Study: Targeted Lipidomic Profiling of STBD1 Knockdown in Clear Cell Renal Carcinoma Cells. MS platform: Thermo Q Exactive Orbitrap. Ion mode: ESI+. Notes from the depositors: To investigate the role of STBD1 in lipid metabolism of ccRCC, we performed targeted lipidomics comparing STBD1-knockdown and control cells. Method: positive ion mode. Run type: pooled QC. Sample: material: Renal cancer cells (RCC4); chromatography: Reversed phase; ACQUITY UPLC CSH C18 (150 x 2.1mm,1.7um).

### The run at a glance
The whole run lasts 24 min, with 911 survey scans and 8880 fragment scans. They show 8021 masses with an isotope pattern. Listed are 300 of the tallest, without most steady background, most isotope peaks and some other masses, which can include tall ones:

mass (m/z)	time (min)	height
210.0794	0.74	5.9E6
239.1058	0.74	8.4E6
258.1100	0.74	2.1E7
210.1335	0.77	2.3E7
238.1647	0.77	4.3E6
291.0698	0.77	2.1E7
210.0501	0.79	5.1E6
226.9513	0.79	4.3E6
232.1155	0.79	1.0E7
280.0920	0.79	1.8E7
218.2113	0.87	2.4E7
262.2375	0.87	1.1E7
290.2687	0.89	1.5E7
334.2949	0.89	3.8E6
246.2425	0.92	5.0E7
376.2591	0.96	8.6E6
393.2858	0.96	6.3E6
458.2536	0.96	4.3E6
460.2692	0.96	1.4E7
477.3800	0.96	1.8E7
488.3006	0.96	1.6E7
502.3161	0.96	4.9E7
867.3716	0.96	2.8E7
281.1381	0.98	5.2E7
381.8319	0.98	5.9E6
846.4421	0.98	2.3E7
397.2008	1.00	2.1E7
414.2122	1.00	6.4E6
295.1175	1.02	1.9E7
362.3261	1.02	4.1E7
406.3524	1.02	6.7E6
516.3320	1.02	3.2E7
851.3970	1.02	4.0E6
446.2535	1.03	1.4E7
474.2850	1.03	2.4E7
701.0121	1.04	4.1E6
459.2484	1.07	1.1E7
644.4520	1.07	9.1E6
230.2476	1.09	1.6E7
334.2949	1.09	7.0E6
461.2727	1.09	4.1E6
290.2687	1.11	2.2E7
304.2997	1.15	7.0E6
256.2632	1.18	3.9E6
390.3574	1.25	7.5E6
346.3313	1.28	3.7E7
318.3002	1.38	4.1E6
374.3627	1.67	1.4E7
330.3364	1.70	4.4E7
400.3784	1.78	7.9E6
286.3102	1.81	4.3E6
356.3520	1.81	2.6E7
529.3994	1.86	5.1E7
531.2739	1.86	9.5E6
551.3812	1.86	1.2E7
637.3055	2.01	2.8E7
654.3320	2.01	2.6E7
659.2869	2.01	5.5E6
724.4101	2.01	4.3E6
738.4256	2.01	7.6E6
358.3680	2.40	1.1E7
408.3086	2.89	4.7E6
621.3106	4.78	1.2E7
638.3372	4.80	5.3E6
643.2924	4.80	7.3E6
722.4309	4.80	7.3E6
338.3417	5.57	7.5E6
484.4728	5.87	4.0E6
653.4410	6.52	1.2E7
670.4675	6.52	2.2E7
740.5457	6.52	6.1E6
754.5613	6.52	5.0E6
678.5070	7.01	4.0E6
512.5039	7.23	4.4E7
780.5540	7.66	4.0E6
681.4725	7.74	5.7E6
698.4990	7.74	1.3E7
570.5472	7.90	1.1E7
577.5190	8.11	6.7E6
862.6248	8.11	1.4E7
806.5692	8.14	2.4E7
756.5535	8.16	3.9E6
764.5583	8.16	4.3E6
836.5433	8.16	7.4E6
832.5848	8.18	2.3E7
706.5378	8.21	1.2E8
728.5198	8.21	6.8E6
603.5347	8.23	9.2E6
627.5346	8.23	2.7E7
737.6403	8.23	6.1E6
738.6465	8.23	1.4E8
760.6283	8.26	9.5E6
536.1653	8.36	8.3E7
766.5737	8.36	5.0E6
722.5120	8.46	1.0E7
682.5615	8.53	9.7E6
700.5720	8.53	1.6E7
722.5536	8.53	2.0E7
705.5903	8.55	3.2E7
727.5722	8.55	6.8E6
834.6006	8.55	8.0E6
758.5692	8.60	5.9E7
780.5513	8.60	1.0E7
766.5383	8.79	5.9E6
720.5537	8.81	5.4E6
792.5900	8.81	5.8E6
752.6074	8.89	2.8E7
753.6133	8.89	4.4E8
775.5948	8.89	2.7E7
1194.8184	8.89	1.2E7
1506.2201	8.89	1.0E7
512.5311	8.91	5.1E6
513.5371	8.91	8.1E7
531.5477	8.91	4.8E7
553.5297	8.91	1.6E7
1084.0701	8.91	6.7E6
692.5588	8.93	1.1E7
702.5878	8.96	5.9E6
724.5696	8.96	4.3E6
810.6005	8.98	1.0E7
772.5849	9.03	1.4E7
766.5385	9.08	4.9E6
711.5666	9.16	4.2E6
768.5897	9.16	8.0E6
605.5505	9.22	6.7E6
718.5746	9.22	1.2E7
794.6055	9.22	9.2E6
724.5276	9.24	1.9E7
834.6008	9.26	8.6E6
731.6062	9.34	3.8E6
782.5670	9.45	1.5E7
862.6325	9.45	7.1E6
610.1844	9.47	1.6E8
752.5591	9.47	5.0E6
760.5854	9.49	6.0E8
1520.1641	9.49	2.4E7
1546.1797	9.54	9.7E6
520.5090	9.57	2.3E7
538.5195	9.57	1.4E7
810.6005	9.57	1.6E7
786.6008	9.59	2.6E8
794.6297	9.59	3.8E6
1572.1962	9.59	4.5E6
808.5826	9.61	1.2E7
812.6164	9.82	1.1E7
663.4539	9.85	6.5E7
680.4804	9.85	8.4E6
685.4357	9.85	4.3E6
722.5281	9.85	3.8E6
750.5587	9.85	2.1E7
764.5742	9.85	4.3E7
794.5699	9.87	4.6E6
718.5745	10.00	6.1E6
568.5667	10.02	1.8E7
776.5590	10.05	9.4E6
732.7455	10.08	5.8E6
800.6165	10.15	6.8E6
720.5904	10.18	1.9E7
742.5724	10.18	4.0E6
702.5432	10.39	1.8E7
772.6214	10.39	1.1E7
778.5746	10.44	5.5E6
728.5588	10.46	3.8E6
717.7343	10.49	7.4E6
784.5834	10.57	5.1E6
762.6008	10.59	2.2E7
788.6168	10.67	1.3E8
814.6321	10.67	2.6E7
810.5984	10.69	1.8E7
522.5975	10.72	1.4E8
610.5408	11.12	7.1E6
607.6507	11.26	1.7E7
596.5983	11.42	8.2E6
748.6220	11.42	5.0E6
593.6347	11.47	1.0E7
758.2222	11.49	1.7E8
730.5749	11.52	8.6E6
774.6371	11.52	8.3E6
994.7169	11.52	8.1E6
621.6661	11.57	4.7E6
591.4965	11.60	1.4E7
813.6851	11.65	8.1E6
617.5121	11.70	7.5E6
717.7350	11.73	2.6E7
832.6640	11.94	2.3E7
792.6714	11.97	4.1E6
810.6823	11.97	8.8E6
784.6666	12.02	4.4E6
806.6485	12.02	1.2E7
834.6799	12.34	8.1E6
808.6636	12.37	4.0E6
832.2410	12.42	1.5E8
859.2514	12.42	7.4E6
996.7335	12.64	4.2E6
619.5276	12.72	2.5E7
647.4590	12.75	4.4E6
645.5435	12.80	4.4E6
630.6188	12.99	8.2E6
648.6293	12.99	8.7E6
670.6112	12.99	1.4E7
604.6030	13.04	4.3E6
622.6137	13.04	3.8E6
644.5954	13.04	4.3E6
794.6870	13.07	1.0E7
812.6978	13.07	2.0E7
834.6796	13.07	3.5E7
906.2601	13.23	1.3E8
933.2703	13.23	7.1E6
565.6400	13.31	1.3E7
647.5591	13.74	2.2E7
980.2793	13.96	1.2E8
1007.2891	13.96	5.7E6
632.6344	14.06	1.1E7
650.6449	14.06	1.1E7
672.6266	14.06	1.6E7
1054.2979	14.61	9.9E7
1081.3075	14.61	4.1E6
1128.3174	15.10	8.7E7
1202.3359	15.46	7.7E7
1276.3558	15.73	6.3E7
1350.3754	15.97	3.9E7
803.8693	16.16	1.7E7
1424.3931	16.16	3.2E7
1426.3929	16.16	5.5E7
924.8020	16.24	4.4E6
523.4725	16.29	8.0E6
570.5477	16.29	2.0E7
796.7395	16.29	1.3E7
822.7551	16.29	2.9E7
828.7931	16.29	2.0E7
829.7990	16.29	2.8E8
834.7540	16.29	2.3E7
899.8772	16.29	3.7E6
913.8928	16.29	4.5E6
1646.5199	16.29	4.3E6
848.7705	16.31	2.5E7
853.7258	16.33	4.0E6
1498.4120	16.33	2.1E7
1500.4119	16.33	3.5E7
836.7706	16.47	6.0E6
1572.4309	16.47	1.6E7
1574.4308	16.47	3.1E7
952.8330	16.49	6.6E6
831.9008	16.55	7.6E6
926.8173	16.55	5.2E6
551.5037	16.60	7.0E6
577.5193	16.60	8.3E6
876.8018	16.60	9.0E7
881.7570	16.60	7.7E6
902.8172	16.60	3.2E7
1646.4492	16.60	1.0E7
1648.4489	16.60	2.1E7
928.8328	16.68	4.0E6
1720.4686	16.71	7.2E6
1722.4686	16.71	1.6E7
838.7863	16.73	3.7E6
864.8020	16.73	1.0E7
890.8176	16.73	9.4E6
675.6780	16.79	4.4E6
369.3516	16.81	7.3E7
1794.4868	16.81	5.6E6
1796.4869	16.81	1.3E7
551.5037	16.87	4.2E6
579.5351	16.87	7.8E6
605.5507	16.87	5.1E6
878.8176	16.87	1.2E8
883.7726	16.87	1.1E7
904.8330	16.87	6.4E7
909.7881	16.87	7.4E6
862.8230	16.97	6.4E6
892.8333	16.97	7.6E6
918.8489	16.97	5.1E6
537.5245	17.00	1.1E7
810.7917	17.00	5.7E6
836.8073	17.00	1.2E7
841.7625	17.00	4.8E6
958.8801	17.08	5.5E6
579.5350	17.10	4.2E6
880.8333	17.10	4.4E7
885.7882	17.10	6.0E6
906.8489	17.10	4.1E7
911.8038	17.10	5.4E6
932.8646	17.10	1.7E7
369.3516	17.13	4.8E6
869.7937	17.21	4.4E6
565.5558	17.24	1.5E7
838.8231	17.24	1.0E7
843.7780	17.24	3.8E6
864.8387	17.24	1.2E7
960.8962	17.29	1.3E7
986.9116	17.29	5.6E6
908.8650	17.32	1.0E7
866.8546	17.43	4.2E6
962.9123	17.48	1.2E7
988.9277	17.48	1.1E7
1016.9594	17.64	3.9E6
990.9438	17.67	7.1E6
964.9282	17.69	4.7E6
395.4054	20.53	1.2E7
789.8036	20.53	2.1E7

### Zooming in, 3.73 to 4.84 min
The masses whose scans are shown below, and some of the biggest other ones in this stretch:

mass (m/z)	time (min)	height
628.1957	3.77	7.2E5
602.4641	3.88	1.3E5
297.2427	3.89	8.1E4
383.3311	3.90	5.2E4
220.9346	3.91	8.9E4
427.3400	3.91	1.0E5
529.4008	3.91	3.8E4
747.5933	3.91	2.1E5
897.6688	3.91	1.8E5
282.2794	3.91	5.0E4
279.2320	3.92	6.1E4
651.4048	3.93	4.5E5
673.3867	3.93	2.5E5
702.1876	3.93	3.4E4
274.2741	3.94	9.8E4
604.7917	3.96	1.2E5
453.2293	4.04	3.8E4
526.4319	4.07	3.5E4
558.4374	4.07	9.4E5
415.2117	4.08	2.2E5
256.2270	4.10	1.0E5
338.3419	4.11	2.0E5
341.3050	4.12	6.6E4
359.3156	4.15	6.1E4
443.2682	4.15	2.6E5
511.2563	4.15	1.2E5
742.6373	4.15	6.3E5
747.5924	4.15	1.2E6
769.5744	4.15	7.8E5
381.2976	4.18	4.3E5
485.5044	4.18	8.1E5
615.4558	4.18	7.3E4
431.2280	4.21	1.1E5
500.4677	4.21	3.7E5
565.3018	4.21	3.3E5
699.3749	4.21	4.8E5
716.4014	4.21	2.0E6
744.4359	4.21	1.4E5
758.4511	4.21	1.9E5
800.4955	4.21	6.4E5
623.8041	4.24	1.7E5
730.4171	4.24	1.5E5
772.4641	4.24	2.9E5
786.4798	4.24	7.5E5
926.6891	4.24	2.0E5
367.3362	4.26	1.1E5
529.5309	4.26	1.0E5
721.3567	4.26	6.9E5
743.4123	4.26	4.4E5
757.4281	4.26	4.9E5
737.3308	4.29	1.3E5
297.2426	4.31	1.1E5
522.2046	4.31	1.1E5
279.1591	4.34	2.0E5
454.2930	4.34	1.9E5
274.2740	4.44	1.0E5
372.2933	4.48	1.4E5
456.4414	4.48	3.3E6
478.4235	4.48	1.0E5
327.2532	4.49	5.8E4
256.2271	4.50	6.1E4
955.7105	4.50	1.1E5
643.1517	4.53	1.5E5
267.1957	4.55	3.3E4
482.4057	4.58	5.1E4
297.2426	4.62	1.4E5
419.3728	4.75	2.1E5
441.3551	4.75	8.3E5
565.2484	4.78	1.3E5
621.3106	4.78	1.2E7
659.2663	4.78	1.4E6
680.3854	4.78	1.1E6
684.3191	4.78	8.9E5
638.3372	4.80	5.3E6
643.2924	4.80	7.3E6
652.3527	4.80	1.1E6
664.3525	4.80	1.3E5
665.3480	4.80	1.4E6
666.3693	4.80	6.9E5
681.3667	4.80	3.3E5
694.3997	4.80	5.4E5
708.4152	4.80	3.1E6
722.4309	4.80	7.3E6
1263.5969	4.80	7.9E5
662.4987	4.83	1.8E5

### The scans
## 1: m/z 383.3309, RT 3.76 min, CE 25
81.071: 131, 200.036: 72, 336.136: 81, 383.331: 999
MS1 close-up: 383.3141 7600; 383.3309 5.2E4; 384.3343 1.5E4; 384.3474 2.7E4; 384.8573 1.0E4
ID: Best ion formula, uncertain: C27H43O+.

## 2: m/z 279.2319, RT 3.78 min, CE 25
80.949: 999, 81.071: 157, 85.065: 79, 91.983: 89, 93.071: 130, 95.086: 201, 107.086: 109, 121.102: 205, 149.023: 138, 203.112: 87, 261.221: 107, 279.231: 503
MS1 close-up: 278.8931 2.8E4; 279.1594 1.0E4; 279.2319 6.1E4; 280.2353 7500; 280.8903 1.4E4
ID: Small ions: 121.102 C9H13+, 107.086 C8H11+, 95.086 C7H11+, 93.071 C7H9+, 81.071 C6H9+. Formula: undetermined. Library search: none.

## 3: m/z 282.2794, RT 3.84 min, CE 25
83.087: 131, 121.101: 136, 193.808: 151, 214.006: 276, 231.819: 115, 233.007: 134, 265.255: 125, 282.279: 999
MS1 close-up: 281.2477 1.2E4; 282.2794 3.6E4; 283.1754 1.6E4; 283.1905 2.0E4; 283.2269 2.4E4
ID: Best ion formula, uncertain: C18H36NO+.

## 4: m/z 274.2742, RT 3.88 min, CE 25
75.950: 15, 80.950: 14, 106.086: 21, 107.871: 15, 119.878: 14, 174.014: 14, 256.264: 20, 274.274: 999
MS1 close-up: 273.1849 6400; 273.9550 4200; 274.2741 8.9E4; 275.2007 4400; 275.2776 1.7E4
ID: The ion is C16H36NO2+.

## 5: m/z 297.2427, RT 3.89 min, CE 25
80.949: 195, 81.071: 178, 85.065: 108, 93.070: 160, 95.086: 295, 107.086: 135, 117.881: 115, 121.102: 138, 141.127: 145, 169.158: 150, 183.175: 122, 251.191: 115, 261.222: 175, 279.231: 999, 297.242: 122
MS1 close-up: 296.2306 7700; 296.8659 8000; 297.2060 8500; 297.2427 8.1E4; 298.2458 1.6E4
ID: The ion is C18H33O3+.

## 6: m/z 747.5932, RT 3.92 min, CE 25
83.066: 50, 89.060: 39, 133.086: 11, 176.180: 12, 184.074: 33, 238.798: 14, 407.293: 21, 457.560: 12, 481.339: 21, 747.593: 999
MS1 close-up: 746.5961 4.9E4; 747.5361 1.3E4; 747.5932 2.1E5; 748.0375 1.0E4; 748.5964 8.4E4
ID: Small ions: 133.086 C6H13O3+, 89.060 C4H9O2+. Often a marker: 133.086 (polyethylene glycol unit), 89.060 (polyethylene glycol unit); isomers are possible. Formula: undetermined. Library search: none.

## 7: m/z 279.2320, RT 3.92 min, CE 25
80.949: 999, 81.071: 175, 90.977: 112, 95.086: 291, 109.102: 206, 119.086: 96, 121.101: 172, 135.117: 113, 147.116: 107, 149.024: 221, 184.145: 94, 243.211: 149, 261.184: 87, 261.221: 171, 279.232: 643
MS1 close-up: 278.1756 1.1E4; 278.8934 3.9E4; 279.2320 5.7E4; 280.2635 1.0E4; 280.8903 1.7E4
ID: The ion is C18H31O2+. A better scan would help confirm this. The spectrum may be mixed.

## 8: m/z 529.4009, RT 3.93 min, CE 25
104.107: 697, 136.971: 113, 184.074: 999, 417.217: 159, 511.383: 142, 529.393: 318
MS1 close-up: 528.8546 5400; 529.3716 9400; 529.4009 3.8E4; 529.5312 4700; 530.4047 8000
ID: Small ions: 104.107 C5H14NO+. Often a marker: 104.107 (choline); isomers are possible. Ranked ion formulas (unconfirmed): C32H53N2O4+, score 0.20. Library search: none.

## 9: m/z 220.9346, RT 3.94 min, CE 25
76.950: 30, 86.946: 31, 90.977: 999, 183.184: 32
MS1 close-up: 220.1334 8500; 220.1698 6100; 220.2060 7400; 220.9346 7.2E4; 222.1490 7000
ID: Likely inorganic or metal-containing ion. Estimated probability 0.65.

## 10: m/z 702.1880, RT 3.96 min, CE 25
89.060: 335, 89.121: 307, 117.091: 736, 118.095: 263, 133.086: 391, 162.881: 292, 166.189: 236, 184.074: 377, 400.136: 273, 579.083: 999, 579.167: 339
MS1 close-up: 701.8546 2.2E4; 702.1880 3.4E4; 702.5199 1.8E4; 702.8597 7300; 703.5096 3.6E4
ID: Small ions: 133.086 C6H13O3+, 117.091 C6H13O2+, 89.060 C4H9O2+. Often a marker: 133.086 (polyethylene glycol unit), 89.060 (polyethylene glycol unit); isomers are possible. Formula: undetermined. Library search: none. The spectrum may be mixed.

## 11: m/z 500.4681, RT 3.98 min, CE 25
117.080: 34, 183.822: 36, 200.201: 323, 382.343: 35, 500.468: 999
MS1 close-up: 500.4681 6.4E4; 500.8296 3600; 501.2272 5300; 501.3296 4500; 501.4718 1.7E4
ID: Best ion formula, uncertain: C30H62NO4+. Estimated probability 0.81.
Fragment ions: 200.201 = C12H26NO+; 500.468 = precursor

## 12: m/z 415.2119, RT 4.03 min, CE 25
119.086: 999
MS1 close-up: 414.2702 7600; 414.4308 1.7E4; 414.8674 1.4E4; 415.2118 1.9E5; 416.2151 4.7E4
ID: Best ion formula, uncertain: C24H31O6+. Estimated probability 0.65.
Fragment ions: 119.086 = C9H11+
Candidates for C24H30O6 [M+H]+, with the chance of each: Dimethyldibenzylidene sorbitol, Cc1ccc(C2OC3COC(c4ccc(C)c(C)c4)OC3C(C(O)CO)O2)cc1C: 21%; CCc1ccc(C2OC3COC(c4ccc(CC)cc4)OC3C(C(O)CO)O2)cc1: 6%; not listed: 73%

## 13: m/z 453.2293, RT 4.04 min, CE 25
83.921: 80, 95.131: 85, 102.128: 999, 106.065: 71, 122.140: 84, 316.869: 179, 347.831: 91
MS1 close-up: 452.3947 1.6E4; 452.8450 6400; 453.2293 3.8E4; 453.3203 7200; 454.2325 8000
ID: Small ions: 106.065 C7H8N+, 102.128 C6H16N+. Ranked ion formulas (unconfirmed): C28H29N4O2+, score 0.09. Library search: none.

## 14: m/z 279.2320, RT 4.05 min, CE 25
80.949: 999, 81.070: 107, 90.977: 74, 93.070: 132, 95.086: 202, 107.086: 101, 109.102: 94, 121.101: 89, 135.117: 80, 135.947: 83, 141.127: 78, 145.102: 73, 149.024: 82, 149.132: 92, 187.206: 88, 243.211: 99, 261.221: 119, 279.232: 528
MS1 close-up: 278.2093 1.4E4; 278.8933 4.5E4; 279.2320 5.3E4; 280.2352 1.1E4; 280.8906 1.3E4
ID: The ion is C18H31O2+. The spectrum may be mixed.

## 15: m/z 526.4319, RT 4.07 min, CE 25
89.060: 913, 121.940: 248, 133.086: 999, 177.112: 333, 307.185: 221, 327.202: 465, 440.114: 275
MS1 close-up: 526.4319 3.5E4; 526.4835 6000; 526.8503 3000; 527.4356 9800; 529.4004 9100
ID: C27H60NO8+; most likely C27H56O8 as [M+NH4]+. No structure assigned. Estimated probability 0.96.
Fragment ions: 327.202 = C14H31O8+
Candidates for C27H56O8 [M+NH4]+, with the chance of each: CCCCCCCCCCCCCOCCOCCOCCOCCOCCOCCOCCO: 19%; CCCCCCCCCCCC(C)OCCOCCOCCOCCOCCOCCOCCO (in silico): 10%; not listed: 71%

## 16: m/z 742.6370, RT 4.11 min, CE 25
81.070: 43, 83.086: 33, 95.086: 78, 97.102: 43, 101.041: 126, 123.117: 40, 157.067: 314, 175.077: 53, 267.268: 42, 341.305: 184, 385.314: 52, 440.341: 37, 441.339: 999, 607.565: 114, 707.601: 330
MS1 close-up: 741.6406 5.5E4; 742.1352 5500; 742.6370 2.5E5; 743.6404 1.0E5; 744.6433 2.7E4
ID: Level 3: DG 18:0_26:6 | C47H80O5 | [M+NH4]+.
Fragment ions: 81.070 = C6H9+; 95.086 = C7H11+; 97.102 = C7H13+; 123.117 = C9H15+; 175.077 = C11H11O2+; 441.339 = C29H45O3+; 707.601 = C47H79O4+

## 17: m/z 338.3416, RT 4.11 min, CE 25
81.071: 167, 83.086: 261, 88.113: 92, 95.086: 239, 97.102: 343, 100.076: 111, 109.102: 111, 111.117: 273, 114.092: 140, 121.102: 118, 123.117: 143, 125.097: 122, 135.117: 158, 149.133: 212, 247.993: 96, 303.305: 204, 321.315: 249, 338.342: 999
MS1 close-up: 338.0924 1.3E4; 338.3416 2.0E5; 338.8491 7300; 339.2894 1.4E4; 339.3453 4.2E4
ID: C22H44NO+; most likely C22H43NO as [M+H]+. No structure assigned. Estimated probability 0.94.
Fragment ions: 81.071 = C6H9+; 83.086 = C6H11+; 88.113 = C5H14N+; 95.086 = C7H11+; 97.102 = C7H13+; 100.076 = C5H10NO+; 109.102 = C8H13+; 111.117 = C8H15+; 114.092 = C6H12NO+; 121.102 = C9H13+; 123.117 = C9H15+; 125.097 = C8H13O+; 135.117 = C10H15+; 149.133 = C11H17+; 303.305 = C22H39+; 338.342 = precursor

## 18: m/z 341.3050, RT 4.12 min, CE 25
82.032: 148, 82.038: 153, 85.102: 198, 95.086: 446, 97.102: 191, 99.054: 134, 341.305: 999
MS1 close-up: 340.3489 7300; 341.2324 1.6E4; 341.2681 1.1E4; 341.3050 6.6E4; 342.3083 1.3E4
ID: Best ion formula, uncertain: C21H41O3+. Estimated probability 0.83.
Fragment ions: 85.102 = C6H13+; 95.086 = C7H11+; 97.102 = C7H13+; 341.305 = precursor
Candidates for C21H40O3 [M+H]+, with the chance of each: Glycidyl stearate, CCCCCCCCCCCCCCCCCC(=O)OCC1CO1: 16%; not listed: 84%

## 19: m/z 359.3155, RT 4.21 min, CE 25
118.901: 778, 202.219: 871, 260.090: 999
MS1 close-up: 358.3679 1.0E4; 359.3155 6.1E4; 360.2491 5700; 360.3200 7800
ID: Best ion formula, uncertain: C21H43O4+. This ion alone may not settle the call. Much of the strong signal is not assigned to this ion.

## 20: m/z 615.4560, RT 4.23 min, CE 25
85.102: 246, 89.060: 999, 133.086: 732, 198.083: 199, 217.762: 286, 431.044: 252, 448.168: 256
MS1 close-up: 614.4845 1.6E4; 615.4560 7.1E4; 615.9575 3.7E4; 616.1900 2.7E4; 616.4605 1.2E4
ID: Small ions: 133.086 C6H13O3+, 89.060 C4H9O2+, 85.102 C6H13+. Often a marker: 133.086 (polyethylene glycol unit), 89.060 (polyethylene glycol unit); isomers are possible. Formula: undetermined. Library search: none.

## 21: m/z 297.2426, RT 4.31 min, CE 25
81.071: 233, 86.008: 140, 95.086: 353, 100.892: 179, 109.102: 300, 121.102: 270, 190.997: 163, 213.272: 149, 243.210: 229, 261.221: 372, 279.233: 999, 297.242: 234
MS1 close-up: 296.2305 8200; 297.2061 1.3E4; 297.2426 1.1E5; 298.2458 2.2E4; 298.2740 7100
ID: The ion is C18H33O3+. Estimated probability 1.00.
Fragment ions: 81.071 = C6H9+; 95.086 = C7H11+; 109.102 = C8H13+; 121.102 = C9H13+; 279.233 = C18H31O2+; 297.242 = precursor

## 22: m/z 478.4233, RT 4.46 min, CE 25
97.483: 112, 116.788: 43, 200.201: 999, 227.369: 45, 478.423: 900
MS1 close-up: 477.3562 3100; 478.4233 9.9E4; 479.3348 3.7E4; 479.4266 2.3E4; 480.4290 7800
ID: The ion is C28H57NNaO3+. This ion alone may not settle the call. Estimated probability 0.93.
Fragment ions: 200.201 = C12H26NO+; 478.423 = precursor

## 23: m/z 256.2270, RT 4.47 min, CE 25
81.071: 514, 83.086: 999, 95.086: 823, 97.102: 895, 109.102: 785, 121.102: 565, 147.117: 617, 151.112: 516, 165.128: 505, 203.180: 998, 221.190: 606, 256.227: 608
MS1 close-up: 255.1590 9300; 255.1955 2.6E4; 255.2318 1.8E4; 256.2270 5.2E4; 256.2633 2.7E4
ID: The ion is C15H30NO2+. Estimated probability 0.99.
Fragment ions: 81.071 = C6H9+; 83.086 = C6H11+; 95.086 = C7H11+; 97.102 = C7H13+; 109.102 = C8H13+; 121.102 = C9H13+; 203.180 = C15H23+; 256.227 = precursor

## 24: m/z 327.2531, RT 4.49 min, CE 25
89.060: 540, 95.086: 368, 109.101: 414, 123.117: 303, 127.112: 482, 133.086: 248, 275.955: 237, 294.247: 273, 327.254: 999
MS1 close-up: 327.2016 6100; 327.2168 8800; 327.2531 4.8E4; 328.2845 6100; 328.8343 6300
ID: The ion is C19H35O4+. Estimated probability 1.00.
Fragment ions: 95.086 = C7H11+; 109.101 = C8H13+; 123.117 = C9H15+; 127.112 = C8H15O+; 327.254 = precursor

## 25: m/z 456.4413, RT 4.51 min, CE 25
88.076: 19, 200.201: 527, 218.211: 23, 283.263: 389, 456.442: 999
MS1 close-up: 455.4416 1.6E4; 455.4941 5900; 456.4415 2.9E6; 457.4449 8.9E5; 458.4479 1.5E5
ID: The ion is C28H58NO3+. A better scan would help confirm this. Estimated probability 0.93.
Fragment ions: 200.201 = C12H26NO+; 456.442 = precursor
Candidates for C28H57NO3 [M+H]+, with the chance of each: 6-(6-hydroxyhexylamino)hexyl 2-hexyldecanoate, CCCCCCCCC(CCCCCC)C(=O)OCCCCCCNCCCCCCO: 5%; CCCCCCC(C)(C(=O)OCCCCCCN(CC)CCCCO)C(C)CCCCC: 4%; 8-(4-hydroxybutylamino)octyl 2-hexyldecanoate, CCCCCCCCC(CCCCCC)C(=O)OCCCCCCCCNCCCCO: 3%; 7-(5-hydroxypentylamino)heptyl 2-hexyldecanoate, CCCCCCCCC(CCCCCC)C(=O)OCCCCCCCNCCCCCO: 3%; 6-[ethyl(4-hydroxybutyl)amino]hexyl 2-hexyldecanoate, CCCCCCCCC(CCCCCC)C(=O)OCCCCCCN(CC)CCCCO: 3%; not listed: 82%

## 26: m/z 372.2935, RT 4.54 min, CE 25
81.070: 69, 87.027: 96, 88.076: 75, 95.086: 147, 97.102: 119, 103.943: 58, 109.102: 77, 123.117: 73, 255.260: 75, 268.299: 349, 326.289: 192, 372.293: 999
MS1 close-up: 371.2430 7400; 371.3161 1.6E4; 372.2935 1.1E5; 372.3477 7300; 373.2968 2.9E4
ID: C21H42NO2S+; most likely C21H41NO2S as [M+H]+. No structure assigned. Estimated probability 0.87.
Fragment ions: 81.070 = C6H9+; 87.027 = C4H7S+; 88.076 = C4H10NO+; 95.086 = C7H11+; 97.102 = C7H13+; 109.102 = C8H13+; 123.117 = C9H15+; 326.289 = C20H40NS+; 372.293 = precursor
Candidates for C21H41NO2S [M+H]+, with the chance of each: 2-(octadec-9-enylamino)-3-sulfanylpropanoic acid, CCCCCCCCC=CCCCCCCCCNC(CS)C(=O)O: 48%; not listed: 52%

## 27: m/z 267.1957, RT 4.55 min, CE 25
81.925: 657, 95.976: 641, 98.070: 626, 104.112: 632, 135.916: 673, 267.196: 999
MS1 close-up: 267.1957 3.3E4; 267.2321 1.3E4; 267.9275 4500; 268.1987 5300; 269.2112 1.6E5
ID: Best ion formula, uncertain: C16H27O3+. A better scan would help confirm this. Much of the strong signal is not assigned to this ion.

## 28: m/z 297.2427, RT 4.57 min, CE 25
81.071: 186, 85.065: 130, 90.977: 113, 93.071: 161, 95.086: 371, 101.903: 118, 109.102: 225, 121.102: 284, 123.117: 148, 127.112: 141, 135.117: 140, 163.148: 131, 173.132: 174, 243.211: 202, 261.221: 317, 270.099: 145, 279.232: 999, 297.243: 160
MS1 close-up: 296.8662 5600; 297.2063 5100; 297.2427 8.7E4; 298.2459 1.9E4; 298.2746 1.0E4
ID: The ion is C18H33O3+. Estimated probability 1.00.
Fragment ions: 81.071 = C6H9+; 85.065 = C5H9O+; 93.071 = C7H9+; 95.086 = C7H11+; 109.102 = C8H13+; 121.102 = C9H13+; 123.117 = C9H15+; 127.112 = C8H15O+; 135.117 = C10H15+; 163.148 = C12H19+; 279.232 = C18H31O2+; 297.243 = precursor

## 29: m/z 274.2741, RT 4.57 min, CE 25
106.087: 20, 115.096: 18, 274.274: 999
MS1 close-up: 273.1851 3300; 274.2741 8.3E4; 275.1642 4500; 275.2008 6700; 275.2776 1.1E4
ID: Tentatively Lauryldiethanolamine, CCCCCCCCCCCCN(CCO)CCO or a related isomer (C16H35NO2, [M+H]+). A better scan would help confirm this. Estimated probability 0.67.
Fragment ions: 106.087 = C4H12NO2+; 274.274 = precursor

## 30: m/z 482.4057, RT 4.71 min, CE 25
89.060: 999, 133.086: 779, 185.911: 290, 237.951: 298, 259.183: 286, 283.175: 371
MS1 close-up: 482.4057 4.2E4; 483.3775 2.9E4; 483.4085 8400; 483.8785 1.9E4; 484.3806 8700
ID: C25H56NO7+; most likely C25H52O7 as [M+NH4]+. No structure assigned. Estimated probability 0.95.

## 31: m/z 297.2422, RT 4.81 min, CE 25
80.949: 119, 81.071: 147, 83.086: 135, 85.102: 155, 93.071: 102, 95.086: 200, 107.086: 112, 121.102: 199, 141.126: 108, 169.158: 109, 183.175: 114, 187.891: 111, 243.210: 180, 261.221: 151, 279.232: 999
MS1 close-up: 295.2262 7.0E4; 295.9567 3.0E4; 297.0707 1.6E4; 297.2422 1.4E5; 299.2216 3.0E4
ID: The ion is C18H33O3+. Estimated probability 1.00.
Fragment ions: 81.071 = C6H9+; 83.086 = C6H11+; 85.102 = C6H13+; 93.071 = C7H9+; 95.086 = C7H11+; 107.086 = C8H11+; 121.102 = C9H13+; 183.175 = C12H23O+; 279.232 = C18H31O2+

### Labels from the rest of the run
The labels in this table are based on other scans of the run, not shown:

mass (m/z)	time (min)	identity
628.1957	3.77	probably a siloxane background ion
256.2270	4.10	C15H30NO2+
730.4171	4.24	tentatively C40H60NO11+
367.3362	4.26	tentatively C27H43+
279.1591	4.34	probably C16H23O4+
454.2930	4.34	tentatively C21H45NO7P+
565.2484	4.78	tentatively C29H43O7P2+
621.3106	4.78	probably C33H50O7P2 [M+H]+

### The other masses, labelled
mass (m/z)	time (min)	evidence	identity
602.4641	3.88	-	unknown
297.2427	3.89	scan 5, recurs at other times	probably C18H33O3+ (perhaps background, or a peak's tail)
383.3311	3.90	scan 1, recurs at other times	tentatively C27H43O+ (perhaps background, or a peak's tail)
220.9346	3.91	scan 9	probably an inorganic or metal-containing ion
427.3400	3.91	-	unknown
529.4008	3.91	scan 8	unknown
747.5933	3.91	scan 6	unknown
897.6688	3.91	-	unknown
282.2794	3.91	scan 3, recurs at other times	tentatively C18H36NO+ (perhaps background, or a peak's tail)
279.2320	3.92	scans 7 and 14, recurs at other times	probably C18H31O2+ (the spectrum may be mixed) (perhaps background, or a peak's tail)
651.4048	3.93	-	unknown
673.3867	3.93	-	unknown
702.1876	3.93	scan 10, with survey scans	probably an isotope peak of 701.8533
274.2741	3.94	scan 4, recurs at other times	probably C16H36NO2+ (perhaps background, or a peak's tail)
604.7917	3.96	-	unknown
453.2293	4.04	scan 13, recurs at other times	unknown (perhaps background, or a peak's tail)
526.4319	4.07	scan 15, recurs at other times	probably C27H56O8 [M+NH4]+ (perhaps background, or a peak's tail)
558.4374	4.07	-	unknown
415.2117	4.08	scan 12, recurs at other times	tentatively C24H31O6+ (perhaps background, or a peak's tail)
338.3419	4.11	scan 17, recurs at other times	probably C22H43NO [M+H]+ (perhaps background, or a peak's tail)
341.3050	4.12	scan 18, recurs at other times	tentatively C21H41O3+ (perhaps background, or a peak's tail)
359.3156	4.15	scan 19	tentatively C21H43O4+ (the spectrum may be mixed)
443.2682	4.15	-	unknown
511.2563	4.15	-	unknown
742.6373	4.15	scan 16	DG 18:0_26:6, C47H80O5 [M+NH4]+
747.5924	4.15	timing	probably [M+Na]+ of the molecule that gives 742.6373 (DG 18:0_26:6)
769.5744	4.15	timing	probably [M+2Na-H]+ of the molecule that gives 742.6373 (DG 18:0_26:6)
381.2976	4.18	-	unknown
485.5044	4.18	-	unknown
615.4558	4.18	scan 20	unknown
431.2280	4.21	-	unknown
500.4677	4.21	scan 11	tentatively C30H62NO4+
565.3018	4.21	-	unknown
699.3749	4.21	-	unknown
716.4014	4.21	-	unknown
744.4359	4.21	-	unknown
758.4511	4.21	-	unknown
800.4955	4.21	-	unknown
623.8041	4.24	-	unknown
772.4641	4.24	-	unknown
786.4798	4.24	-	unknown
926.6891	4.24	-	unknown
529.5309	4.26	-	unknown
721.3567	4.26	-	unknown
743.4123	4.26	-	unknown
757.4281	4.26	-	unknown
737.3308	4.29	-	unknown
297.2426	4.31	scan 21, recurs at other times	C18H33O3+ (perhaps background, or a peak's tail)
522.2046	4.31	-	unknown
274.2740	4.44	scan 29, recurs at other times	tentatively Lauryldiethanolamine or an isomer, C16H35NO2 [M+H]+, usually a lab contaminant (perhaps background, or a peak's tail)
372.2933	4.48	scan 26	probably C21H41NO2S [M+H]+
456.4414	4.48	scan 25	probably C28H58NO3+
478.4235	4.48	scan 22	probably C28H57NNaO3+
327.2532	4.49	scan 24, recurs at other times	C19H35O4+ (perhaps background, or a peak's tail)
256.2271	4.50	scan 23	C15H30NO2+
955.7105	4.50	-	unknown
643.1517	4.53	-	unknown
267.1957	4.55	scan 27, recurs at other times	tentatively C16H27O3+ (the spectrum may be mixed) (perhaps background, or a peak's tail)
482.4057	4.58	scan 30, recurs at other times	probably C25H52O7 [M+NH4]+ (perhaps background, or a peak's tail)
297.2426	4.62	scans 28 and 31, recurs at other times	C18H33O3+ (perhaps background, or a peak's tail)
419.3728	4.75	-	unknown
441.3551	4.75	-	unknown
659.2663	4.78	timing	probably [M+K]+ of the molecule that gives 621.3106 (C33H50O7P2)
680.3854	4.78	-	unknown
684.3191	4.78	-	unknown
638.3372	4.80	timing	probably [M+NH4]+ of the molecule that gives 621.3106 (C33H50O7P2)
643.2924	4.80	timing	probably [M+Na]+ of the molecule that gives 621.3106 (C33H50O7P2)
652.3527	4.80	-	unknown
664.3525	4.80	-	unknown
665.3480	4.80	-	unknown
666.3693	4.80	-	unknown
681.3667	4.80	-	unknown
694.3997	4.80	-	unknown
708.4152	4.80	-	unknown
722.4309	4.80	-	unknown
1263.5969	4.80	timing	probably [2M+Na]+ of the molecule that gives 621.3106 (C33H50O7P2)
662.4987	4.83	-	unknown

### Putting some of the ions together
- At 4.15 min, 3 masses probably come from one molecule, DG 18:0_26:6 (C47H80O5): 742.6373 [M+NH4]+, 747.5924 [M+Na]+ and 769.5744 [M+2Na-H]+.
- At 4.78 min, 5 masses probably come from one molecule, C33H50O7P2: 621.3106 [M+H]+, 643.2924 [M+Na]+, 638.3372 [M+NH4]+, 659.2663 [M+K]+ and 1263.5969 [2M+Na]+.